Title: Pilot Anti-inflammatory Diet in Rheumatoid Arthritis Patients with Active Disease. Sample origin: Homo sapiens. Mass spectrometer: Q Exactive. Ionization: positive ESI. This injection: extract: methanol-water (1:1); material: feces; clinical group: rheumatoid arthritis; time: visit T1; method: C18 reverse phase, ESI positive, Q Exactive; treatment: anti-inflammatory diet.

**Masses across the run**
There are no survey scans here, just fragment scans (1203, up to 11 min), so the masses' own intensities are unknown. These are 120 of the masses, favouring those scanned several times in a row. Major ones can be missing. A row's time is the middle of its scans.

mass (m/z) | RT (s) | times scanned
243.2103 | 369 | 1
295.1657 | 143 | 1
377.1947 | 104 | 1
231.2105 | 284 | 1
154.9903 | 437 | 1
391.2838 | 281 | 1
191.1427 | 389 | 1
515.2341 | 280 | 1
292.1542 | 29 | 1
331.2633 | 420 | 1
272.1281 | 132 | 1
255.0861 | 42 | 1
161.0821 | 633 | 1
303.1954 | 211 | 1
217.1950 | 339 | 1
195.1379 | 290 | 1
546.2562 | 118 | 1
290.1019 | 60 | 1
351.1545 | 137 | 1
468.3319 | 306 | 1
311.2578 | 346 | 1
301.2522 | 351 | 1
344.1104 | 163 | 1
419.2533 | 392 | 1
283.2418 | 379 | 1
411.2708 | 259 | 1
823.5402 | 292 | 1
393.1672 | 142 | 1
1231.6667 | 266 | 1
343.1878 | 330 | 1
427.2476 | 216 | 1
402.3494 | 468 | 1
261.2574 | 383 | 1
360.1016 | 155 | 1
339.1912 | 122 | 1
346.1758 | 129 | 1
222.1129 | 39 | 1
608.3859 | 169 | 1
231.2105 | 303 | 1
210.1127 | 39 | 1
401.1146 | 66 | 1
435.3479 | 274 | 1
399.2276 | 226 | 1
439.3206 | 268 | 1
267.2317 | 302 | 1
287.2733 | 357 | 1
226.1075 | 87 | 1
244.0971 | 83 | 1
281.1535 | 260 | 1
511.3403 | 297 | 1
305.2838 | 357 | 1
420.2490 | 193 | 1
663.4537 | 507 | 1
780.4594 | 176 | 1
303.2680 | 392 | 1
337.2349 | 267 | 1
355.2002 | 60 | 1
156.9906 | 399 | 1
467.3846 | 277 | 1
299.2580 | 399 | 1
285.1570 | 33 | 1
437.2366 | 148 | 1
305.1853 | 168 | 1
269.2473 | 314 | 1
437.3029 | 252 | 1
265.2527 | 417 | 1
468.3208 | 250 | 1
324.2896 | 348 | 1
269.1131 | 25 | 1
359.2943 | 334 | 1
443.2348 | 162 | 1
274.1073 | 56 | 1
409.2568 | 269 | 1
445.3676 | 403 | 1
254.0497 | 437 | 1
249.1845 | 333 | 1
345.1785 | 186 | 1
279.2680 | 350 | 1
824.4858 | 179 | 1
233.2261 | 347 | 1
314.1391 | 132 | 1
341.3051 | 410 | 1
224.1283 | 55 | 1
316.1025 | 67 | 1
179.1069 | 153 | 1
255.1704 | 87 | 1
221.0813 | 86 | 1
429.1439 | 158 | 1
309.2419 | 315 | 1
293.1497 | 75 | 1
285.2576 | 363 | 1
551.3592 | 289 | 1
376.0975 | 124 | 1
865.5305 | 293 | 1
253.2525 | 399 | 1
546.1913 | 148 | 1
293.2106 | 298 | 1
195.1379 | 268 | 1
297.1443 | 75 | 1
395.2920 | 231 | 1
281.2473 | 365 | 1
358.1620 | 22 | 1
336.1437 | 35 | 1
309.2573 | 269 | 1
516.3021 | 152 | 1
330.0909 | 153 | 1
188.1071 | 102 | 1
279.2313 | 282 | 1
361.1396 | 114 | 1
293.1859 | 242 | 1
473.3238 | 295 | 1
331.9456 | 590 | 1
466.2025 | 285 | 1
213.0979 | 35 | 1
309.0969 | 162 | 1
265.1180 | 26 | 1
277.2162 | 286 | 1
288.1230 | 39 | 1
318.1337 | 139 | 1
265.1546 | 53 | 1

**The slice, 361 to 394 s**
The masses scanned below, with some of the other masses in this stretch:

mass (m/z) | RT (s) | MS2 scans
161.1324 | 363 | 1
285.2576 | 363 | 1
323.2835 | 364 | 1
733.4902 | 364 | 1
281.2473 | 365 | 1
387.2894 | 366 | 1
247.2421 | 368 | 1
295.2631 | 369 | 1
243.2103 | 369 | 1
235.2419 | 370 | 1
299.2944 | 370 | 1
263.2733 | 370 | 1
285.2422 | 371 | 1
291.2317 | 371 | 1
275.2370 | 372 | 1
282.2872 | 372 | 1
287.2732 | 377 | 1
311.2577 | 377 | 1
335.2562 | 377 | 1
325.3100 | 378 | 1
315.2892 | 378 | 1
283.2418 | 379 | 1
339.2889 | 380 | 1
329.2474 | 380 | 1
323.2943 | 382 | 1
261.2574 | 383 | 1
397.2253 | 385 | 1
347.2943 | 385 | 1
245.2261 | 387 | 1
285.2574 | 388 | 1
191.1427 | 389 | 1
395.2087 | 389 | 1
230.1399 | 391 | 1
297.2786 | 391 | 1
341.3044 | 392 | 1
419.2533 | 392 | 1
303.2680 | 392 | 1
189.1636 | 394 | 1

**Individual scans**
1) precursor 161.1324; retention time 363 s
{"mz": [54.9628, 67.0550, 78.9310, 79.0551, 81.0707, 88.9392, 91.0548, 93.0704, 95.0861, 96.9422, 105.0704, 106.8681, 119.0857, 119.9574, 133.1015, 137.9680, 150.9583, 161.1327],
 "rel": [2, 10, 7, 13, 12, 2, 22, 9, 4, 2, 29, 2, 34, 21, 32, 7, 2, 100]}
Ion formula C12H17+; adduct and structure open.
Peaks: 67.0550 = C5H7+ (C7H10 lost); 79.0551 = C6H7+ (C6H10 lost); 81.0707 = C6H9+ (C6H8 lost); 91.0548 = C7H7+ (C5H10 lost); 93.0704 = C7H9+ (C5H8 lost); 95.0861 = C7H11+ (C5H6 lost); 105.0704 = C8H9+ (C4H8 lost); 119.0857 = C9H11+ (C3H6 lost); 133.1015 = C10H13+ (C2H4 lost); 161.1327 = C12H17+ precursor

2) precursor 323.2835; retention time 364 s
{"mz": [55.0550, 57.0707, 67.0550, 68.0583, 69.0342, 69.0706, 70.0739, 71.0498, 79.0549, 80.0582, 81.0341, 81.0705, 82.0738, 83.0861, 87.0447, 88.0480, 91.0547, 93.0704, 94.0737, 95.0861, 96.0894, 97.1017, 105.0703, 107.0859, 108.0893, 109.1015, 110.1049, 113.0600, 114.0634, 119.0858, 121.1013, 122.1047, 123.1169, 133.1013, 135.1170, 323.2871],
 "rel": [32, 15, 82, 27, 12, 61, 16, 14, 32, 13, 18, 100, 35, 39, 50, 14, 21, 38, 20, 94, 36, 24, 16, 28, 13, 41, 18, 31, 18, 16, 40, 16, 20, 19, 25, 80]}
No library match. No confident formula. By mass alone: 123.1169 C9H15+, 121.1013 C9H13+, 119.0858 C9H11+, 113.0600 C6H9O2+, 109.1015 C8H13+, 107.0859 C8H11+, 105.0703 C8H9+, 97.1017 C7H13+, 95.0861 C7H11+, 93.0704 C7H9+, 91.0547 C7H7+, 87.0447 C4H7O2+, 83.0861 C6H11+, 81.0705 C6H9+, 81.0341 C5H5O+, 79.0549 C6H7+, 71.0498 C4H7O+, 69.0706 C5H9+, 69.0342 C4H5O+, 67.0550 C5H7+, 57.0707 C4H9+, 55.0550 C4H7+.

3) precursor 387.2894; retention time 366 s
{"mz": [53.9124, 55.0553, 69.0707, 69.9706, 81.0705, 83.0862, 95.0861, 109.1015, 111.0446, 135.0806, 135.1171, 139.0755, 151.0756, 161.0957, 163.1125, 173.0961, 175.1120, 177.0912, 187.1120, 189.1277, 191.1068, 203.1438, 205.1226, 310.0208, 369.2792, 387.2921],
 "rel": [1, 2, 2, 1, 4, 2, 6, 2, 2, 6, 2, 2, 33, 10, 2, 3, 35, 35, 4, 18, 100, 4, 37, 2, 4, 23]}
Best ion formula, uncertain: C25H39O3+.
Peaks: 95.0861 = C7H11+; 135.0806 = C9H11O+; 151.0756 = C9H11O2+; 161.0957 = C11H13O+; 175.1120 = C12H15O+; 177.0912 = C11H13O2+; 189.1277 = C13H17O+; 191.1068 = C12H15O2+; 205.1226 = C13H17O2+; 369.2792 = C25H37O2+ (H2O lost); 387.2921 = C25H39O3+ precursor

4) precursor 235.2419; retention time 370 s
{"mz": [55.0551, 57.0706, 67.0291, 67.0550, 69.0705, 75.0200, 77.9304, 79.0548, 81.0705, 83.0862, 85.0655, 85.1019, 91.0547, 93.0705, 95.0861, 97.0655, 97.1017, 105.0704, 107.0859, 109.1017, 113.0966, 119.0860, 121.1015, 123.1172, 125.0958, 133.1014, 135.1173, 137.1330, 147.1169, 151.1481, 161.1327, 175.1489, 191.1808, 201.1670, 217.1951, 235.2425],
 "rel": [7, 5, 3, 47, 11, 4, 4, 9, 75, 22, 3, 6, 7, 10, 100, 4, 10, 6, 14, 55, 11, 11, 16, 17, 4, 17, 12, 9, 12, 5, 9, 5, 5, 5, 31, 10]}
Ion formula C17H31+; adduct and structure open.
Peaks: 55.0551 = C4H7+; 57.0706 = C4H9+; 67.0550 = C5H7+; 69.0705 = C5H9+; 79.0548 = C6H7+; 81.0705 = C6H9+; 83.0862 = C6H11+; 85.1019 = C6H13+; 93.0705 = C7H9+; 95.0861 = C7H11+; 97.1017 = C7H13+; 107.0859 = C8H11+; 109.1017 = C8H13+; 121.1015 = C9H13+; 123.1172 = C9H15+; 135.1173 = C10H15+; 137.1330 = C10H17+ (C7H14 lost); 151.1481 = C11H19+ (C6H12 lost); 191.1808 = C14H23+ (C3H8 lost); 235.2425 = C17H31+ precursor
Candidates, with the chance of each: heptadeca-8,10-dien-7-ol, CCCCCCC=CC=CC(O)CCCCCC as [M+H-H2O]+: 6%; heptadeca-9,11-dien-8-ol, CCCCCC=CC=CC(O)CCCCCCC as [M+H-H2O]+: 6%; heptadeca-7,9-dien-6-ol, CCCCCCCC=CC=CC(O)CCCCC as [M+H-H2O]+: 6%; 3Z,6Z,9Z-Heptadecatriene, CCC=CCC=CCC=CCCCCCCC as [M+H]+: 6%; not listed: 76%

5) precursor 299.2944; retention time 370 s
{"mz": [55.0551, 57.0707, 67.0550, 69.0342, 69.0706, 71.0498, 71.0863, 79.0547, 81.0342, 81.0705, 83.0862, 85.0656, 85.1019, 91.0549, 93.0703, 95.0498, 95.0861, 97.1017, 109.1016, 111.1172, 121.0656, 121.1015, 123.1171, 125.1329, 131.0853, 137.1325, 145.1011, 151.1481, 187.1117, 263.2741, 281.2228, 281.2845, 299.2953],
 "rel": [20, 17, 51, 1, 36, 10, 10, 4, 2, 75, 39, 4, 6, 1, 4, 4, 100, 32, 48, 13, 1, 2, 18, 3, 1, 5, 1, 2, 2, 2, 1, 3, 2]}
C19H39O2+; most likely C19H38O2 as [M+H]+. No structure assigned.
Peaks: 55.0551 = C4H7+; 57.0707 = C4H9+; 67.0550 = C5H7+; 69.0706 = C5H9+; 71.0498 = C4H7O+; 71.0863 = C5H11+; 79.0547 = C6H7+; 81.0705 = C6H9+; 83.0862 = C6H11+; 85.0656 = C5H9O+; 85.1019 = C6H13+; 95.0861 = C7H11+; 97.1017 = C7H13+; 109.1016 = C8H13+; 111.1172 = C8H15+; 123.1171 = C9H15+; 137.1325 = C10H17+; 299.2953 = C19H39O2+ precursor
Candidates for C19H38O2 [M+H]+, with the chance of each: nonadec-10-ene-1,2-diol, CCCCCCCCC=CCCCCCCCC(O)CO: 7%; 10-hydroxynonadecan-2-one, CCCCCCCCCC(O)CCCCCCCC(C)=O: 5%; not listed: 88%

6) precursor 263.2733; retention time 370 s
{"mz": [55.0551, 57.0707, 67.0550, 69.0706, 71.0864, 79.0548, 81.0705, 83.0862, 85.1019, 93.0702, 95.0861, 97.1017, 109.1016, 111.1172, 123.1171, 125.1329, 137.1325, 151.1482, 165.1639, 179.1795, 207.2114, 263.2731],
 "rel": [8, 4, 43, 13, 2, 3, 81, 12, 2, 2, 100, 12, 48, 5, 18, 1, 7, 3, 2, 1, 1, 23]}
Elutes with scan 5, and together they fit one molecule, C19H38O2, as [M+H]+ there and [M+H-2H2O]+ here. That would make the ion C19H35+.
Peaks: 55.0551 = C4H7+; 57.0707 = C4H9+; 67.0550 = C5H7+; 69.0706 = C5H9+; 81.0705 = C6H9+; 83.0862 = C6H11+; 95.0861 = C7H11+; 97.1017 = C7H13+; 109.1016 = C8H13+; 111.1172 = C8H15+; 123.1171 = C9H15+; 137.1325 = C10H17+; 263.2731 = C19H35+ precursor

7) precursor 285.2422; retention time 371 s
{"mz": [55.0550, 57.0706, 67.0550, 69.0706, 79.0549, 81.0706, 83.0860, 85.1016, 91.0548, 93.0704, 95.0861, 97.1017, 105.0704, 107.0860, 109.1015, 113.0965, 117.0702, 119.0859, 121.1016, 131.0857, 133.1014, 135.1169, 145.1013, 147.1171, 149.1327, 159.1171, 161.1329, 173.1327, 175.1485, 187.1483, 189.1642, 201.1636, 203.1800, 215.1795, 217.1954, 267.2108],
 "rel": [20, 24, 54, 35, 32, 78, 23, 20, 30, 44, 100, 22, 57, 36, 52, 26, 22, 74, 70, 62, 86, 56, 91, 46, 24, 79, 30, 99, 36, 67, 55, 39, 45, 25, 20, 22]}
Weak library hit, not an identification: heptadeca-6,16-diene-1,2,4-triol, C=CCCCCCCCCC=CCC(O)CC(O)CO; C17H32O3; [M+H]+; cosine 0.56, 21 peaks. Ranked ion formulas (unconfirmed): C17H33O3+, score 0.83. Under C17H33O3+: assigned ions: 217.1954 C16H25+, 215.1795 C16H23+, 203.1800 C15H23+, 201.1636 C15H21+, 189.1642 C14H21+, 187.1483 C14H19+, 149.1327 C11H17+, 147.1171 C11H15+, 145.1013 C11H13+, 135.1169 C10H15+, 133.1014 C10H13+, 131.0857 C10H11+, 121.1016 C9H13+, 119.0859 C9H11+, 117.0702 C9H9+, 113.0965 C7H13O+, 109.1015 C8H13+, 107.0860 C8H11+, 105.0704 C8H9+, 97.1017 C7H13+, 95.0861 C7H11+, 93.0704 C7H9+, 91.0548 C7H7+, 85.1016 C6H13+, 83.0860 C6H11+, 81.0706 C6H9+, 79.0549 C6H7+, 69.0706 C5H9+, 67.0550 C5H7+, 57.0706 C4H9+, 55.0550 C4H7+.

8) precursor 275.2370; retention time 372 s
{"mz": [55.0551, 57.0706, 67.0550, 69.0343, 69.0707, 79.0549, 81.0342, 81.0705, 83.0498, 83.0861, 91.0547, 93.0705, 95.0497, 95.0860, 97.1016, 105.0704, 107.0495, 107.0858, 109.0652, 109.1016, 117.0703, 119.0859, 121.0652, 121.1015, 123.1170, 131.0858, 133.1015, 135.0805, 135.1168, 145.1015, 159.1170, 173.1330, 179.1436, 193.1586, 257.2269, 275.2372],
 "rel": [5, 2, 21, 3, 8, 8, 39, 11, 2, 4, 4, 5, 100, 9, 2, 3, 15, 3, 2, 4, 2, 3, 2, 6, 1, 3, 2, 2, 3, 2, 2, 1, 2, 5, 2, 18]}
Ion formula C19H31O+; adduct and structure open.
Peaks: 55.0551 = C4H7+; 67.0550 = C5H7+; 69.0707 = C5H9+; 79.0549 = C6H7+; 81.0342 = C5H5O+; 81.0705 = C6H9+; 83.0861 = C6H11+; 93.0705 = C7H9+; 95.0497 = C6H7O+; 95.0860 = C7H11+; 107.0495 = C7H7O+; 121.1015 = C9H13+; 193.1586 = C13H21O+ (C6H10 lost); 275.2372 = C19H31O+ precursor

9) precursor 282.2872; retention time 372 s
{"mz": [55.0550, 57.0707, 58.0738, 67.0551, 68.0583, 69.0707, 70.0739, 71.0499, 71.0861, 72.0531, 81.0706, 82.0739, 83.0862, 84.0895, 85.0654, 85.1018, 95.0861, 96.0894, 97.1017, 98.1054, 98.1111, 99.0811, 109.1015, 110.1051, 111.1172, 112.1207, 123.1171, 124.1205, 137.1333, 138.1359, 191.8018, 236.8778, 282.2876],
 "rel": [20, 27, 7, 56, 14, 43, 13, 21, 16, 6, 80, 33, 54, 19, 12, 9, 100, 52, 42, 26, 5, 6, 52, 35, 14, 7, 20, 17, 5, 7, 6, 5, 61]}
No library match. No confident formula. By mass alone: 81.0706 C6H9+, 71.0861 C5H11+, 71.0499 C4H7O+, 69.0707 C5H9+, 67.0551 C5H7+, 57.0707 C4H9+, 55.0550 C4H7+.

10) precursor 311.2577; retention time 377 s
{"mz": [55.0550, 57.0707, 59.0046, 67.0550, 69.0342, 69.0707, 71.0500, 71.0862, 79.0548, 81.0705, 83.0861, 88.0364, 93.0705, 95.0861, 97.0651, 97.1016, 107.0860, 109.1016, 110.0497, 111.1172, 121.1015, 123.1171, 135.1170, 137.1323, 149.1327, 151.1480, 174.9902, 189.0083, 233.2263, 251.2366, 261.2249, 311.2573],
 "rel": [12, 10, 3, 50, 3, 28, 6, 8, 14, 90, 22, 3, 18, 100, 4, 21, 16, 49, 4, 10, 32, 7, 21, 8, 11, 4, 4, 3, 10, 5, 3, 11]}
Ion formula C19H35O3+; adduct and structure open.
Peaks: 55.0550 = C4H7+; 57.0707 = C4H9+; 67.0550 = C5H7+; 69.0707 = C5H9+; 71.0500 = C4H7O+; 71.0862 = C5H11+; 79.0548 = C6H7+; 81.0705 = C6H9+; 83.0861 = C6H11+; 93.0705 = C7H9+; 95.0861 = C7H11+; 97.1016 = C7H13+; 107.0860 = C8H11+; 109.1016 = C8H13+; 111.1172 = C8H15+; 121.1015 = C9H13+; 123.1171 = C9H15+; 135.1170 = C10H15+; 137.1323 = C10H17+; 149.1327 = C11H17+; 151.1480 = C11H19+; 233.2263 = C17H29+ (C2H6O3 lost); 251.2366 = C17H31O+ (C2H4O2 lost); 311.2573 = C19H35O3+ precursor

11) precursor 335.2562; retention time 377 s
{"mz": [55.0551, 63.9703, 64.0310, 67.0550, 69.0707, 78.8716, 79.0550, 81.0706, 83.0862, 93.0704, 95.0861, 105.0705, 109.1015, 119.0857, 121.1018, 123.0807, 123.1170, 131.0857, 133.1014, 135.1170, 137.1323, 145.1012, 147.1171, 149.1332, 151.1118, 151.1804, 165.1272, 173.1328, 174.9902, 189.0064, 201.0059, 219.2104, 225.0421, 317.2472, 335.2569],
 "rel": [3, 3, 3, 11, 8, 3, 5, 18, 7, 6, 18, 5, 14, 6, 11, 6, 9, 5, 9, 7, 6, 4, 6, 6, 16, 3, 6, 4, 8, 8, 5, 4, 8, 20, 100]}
Ion formula C21H35O3+; adduct and structure open.
Peaks: 55.0551 = C4H7+; 64.0310 = C5H4+•; 67.0550 = C5H7+; 69.0707 = C5H9+; 79.0550 = C6H7+; 81.0706 = C6H9+; 83.0862 = C6H11+; 93.0704 = C7H9+; 95.0861 = C7H11+; 105.0705 = C8H9+; 109.1015 = C8H13+; 119.0857 = C9H11+; 121.1018 = C9H13+; 123.0807 = C8H11O+; 123.1170 = C9H15+; 131.0857 = C10H11+; 133.1014 = C10H13+; 135.1170 = C10H15+; 137.1323 = C10H17+; 145.1012 = C11H13+; 147.1171 = C11H15+; 149.1332 = C11H17+; 151.1118 = C10H15O+; 165.1272 = C11H17O+; 173.1328 = C13H17+; 219.2104 = C16H27+; 317.2472 = C21H33O2+ (H2O lost); 335.2569 = C21H35O3+ precursor

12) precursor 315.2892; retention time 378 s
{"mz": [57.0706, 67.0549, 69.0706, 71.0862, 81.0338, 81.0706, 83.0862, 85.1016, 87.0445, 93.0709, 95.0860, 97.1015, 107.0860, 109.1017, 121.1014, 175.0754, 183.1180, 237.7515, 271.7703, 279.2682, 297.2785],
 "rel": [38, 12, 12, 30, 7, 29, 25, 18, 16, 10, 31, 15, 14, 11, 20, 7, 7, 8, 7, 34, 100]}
C19H39O3+; most likely C19H38O3 as [M+H]+. No structure assigned.
Peaks: 57.0706 = C4H9+; 67.0549 = C5H7+; 69.0706 = C5H9+; 71.0862 = C5H11+; 81.0338 = C5H5O+; 81.0706 = C6H9+; 83.0862 = C6H11+; 85.1016 = C6H13+; 87.0445 = C4H7O2+; 93.0709 = C7H9+; 95.0860 = C7H11+; 97.1015 = C7H13+; 107.0860 = C8H11+; 109.1017 = C8H13+; 121.1014 = C9H13+; 279.2682 = C19H35O+ (2 H2O lost); 297.2785 = C19H37O2+ (H2O lost)
Candidates for C19H38O3 [M+H]+, with the chance of each: 1,2-dihydroxynonadecan-4-one, CCCCCCCCCCCCCCCC(=O)CC(O)CO: 45%; not listed: 55%

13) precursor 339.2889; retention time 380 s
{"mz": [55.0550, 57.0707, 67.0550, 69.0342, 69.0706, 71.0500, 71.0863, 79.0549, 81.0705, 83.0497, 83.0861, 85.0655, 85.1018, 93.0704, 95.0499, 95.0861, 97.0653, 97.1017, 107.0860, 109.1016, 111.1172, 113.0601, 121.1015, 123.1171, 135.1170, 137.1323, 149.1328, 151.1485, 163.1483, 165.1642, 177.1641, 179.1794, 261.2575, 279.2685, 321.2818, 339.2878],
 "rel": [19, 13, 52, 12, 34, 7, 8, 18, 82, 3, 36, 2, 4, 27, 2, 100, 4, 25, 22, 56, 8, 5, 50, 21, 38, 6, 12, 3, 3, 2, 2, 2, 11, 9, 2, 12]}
C21H39O3+; most likely C21H40O4 as [M+H-H2O]+. No structure assigned.
Peaks: 55.0550 = C4H7+; 57.0707 = C4H9+; 67.0550 = C5H7+; 69.0342 = C4H5O+; 69.0706 = C5H9+; 71.0500 = C4H7O+; 71.0863 = C5H11+; 79.0549 = C6H7+; 81.0705 = C6H9+; 83.0861 = C6H11+; 93.0704 = C7H9+; 95.0861 = C7H11+; 97.0653 = C6H9O+; 97.1017 = C7H13+; 107.0860 = C8H11+; 109.1016 = C8H13+; 111.1172 = C8H15+; 113.0601 = C6H9O2+; 121.1015 = C9H13+; 123.1171 = C9H15+; 135.1170 = C10H15+; 137.1323 = C10H17+; 149.1328 = C11H17+; 261.2575 = C19H33+ (C2H6O3 lost); 279.2685 = C19H35O+ (C2H4O2 lost); 339.2878 = C21H39O3+ precursor

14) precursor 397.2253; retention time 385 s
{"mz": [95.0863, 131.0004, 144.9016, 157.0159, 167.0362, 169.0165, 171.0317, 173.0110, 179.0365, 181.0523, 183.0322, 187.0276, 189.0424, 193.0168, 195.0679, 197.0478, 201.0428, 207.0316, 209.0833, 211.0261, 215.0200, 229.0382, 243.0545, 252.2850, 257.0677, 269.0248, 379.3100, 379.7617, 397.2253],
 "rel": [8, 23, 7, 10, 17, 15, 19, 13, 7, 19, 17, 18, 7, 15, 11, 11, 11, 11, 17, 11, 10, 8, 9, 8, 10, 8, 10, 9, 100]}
Probably not a sample metabolite as such: calcium adduct ion, CaC18H35N3O4+.

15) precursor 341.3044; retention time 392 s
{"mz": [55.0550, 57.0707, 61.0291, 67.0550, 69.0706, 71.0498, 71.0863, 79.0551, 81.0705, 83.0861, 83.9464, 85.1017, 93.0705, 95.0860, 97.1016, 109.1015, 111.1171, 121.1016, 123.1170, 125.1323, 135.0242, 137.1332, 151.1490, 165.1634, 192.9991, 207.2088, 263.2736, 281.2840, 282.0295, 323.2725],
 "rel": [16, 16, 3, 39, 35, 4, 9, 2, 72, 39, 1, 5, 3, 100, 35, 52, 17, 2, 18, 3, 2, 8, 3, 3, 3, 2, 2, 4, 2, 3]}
Ion formula C21H41O3+; adduct and structure open.
Peaks: 55.0550 = C4H7+; 57.0707 = C4H9+; 67.0550 = C5H7+; 69.0706 = C5H9+; 71.0498 = C4H7O+; 71.0863 = C5H11+; 81.0705 = C6H9+; 83.0861 = C6H11+; 85.1017 = C6H13+; 95.0860 = C7H11+; 97.1016 = C7H13+; 109.1015 = C8H13+; 111.1171 = C8H15+; 123.1170 = C9H15+; 137.1332 = C10H17+

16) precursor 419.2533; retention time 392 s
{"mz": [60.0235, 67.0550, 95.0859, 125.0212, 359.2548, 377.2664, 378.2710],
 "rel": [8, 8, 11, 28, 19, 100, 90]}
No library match. No confident formula. By mass alone: 95.0859 C7H11+, 67.0550 C5H7+.

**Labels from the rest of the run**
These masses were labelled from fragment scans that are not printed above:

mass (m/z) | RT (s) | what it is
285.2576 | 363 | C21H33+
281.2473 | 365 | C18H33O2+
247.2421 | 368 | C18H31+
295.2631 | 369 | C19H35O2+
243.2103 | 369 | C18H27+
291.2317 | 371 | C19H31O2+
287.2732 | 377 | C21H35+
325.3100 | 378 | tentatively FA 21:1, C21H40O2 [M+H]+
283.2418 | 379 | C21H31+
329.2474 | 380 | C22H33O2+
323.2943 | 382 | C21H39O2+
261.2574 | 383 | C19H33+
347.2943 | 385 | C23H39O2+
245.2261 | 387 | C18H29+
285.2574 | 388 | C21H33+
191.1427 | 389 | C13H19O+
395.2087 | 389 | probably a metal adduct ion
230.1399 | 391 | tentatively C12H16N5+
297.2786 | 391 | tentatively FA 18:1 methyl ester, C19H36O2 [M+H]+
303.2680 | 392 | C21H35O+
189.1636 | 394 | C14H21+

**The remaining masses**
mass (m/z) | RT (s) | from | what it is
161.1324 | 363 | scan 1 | C12H17+
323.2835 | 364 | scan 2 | unlabelled
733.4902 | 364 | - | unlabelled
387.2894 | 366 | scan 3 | tentatively C25H39O3+
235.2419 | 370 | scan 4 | C17H31+
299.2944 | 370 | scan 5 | probably C19H38O2 [M+H]+
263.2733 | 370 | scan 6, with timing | probably [M+H-2H2O]+ of the molecule that gives 299.2944 (C19H38O2)
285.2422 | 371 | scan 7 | unlabelled
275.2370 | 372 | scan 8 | C19H31O+
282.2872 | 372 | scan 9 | unlabelled
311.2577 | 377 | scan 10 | C19H35O3+
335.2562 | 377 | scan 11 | C21H35O3+
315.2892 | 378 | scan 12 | probably C19H38O3 [M+H]+
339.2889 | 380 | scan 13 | probably C21H40O4 [M+H-H2O]+
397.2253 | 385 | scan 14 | probably a calcium adduct ion
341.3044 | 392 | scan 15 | C21H41O3+
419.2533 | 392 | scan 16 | unlabelled

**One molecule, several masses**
- At 370 s, 2 masses probably come from one molecule, C19H38O2: 299.2944 [M+H]+ and 263.2733 [M+H-2H2O]+.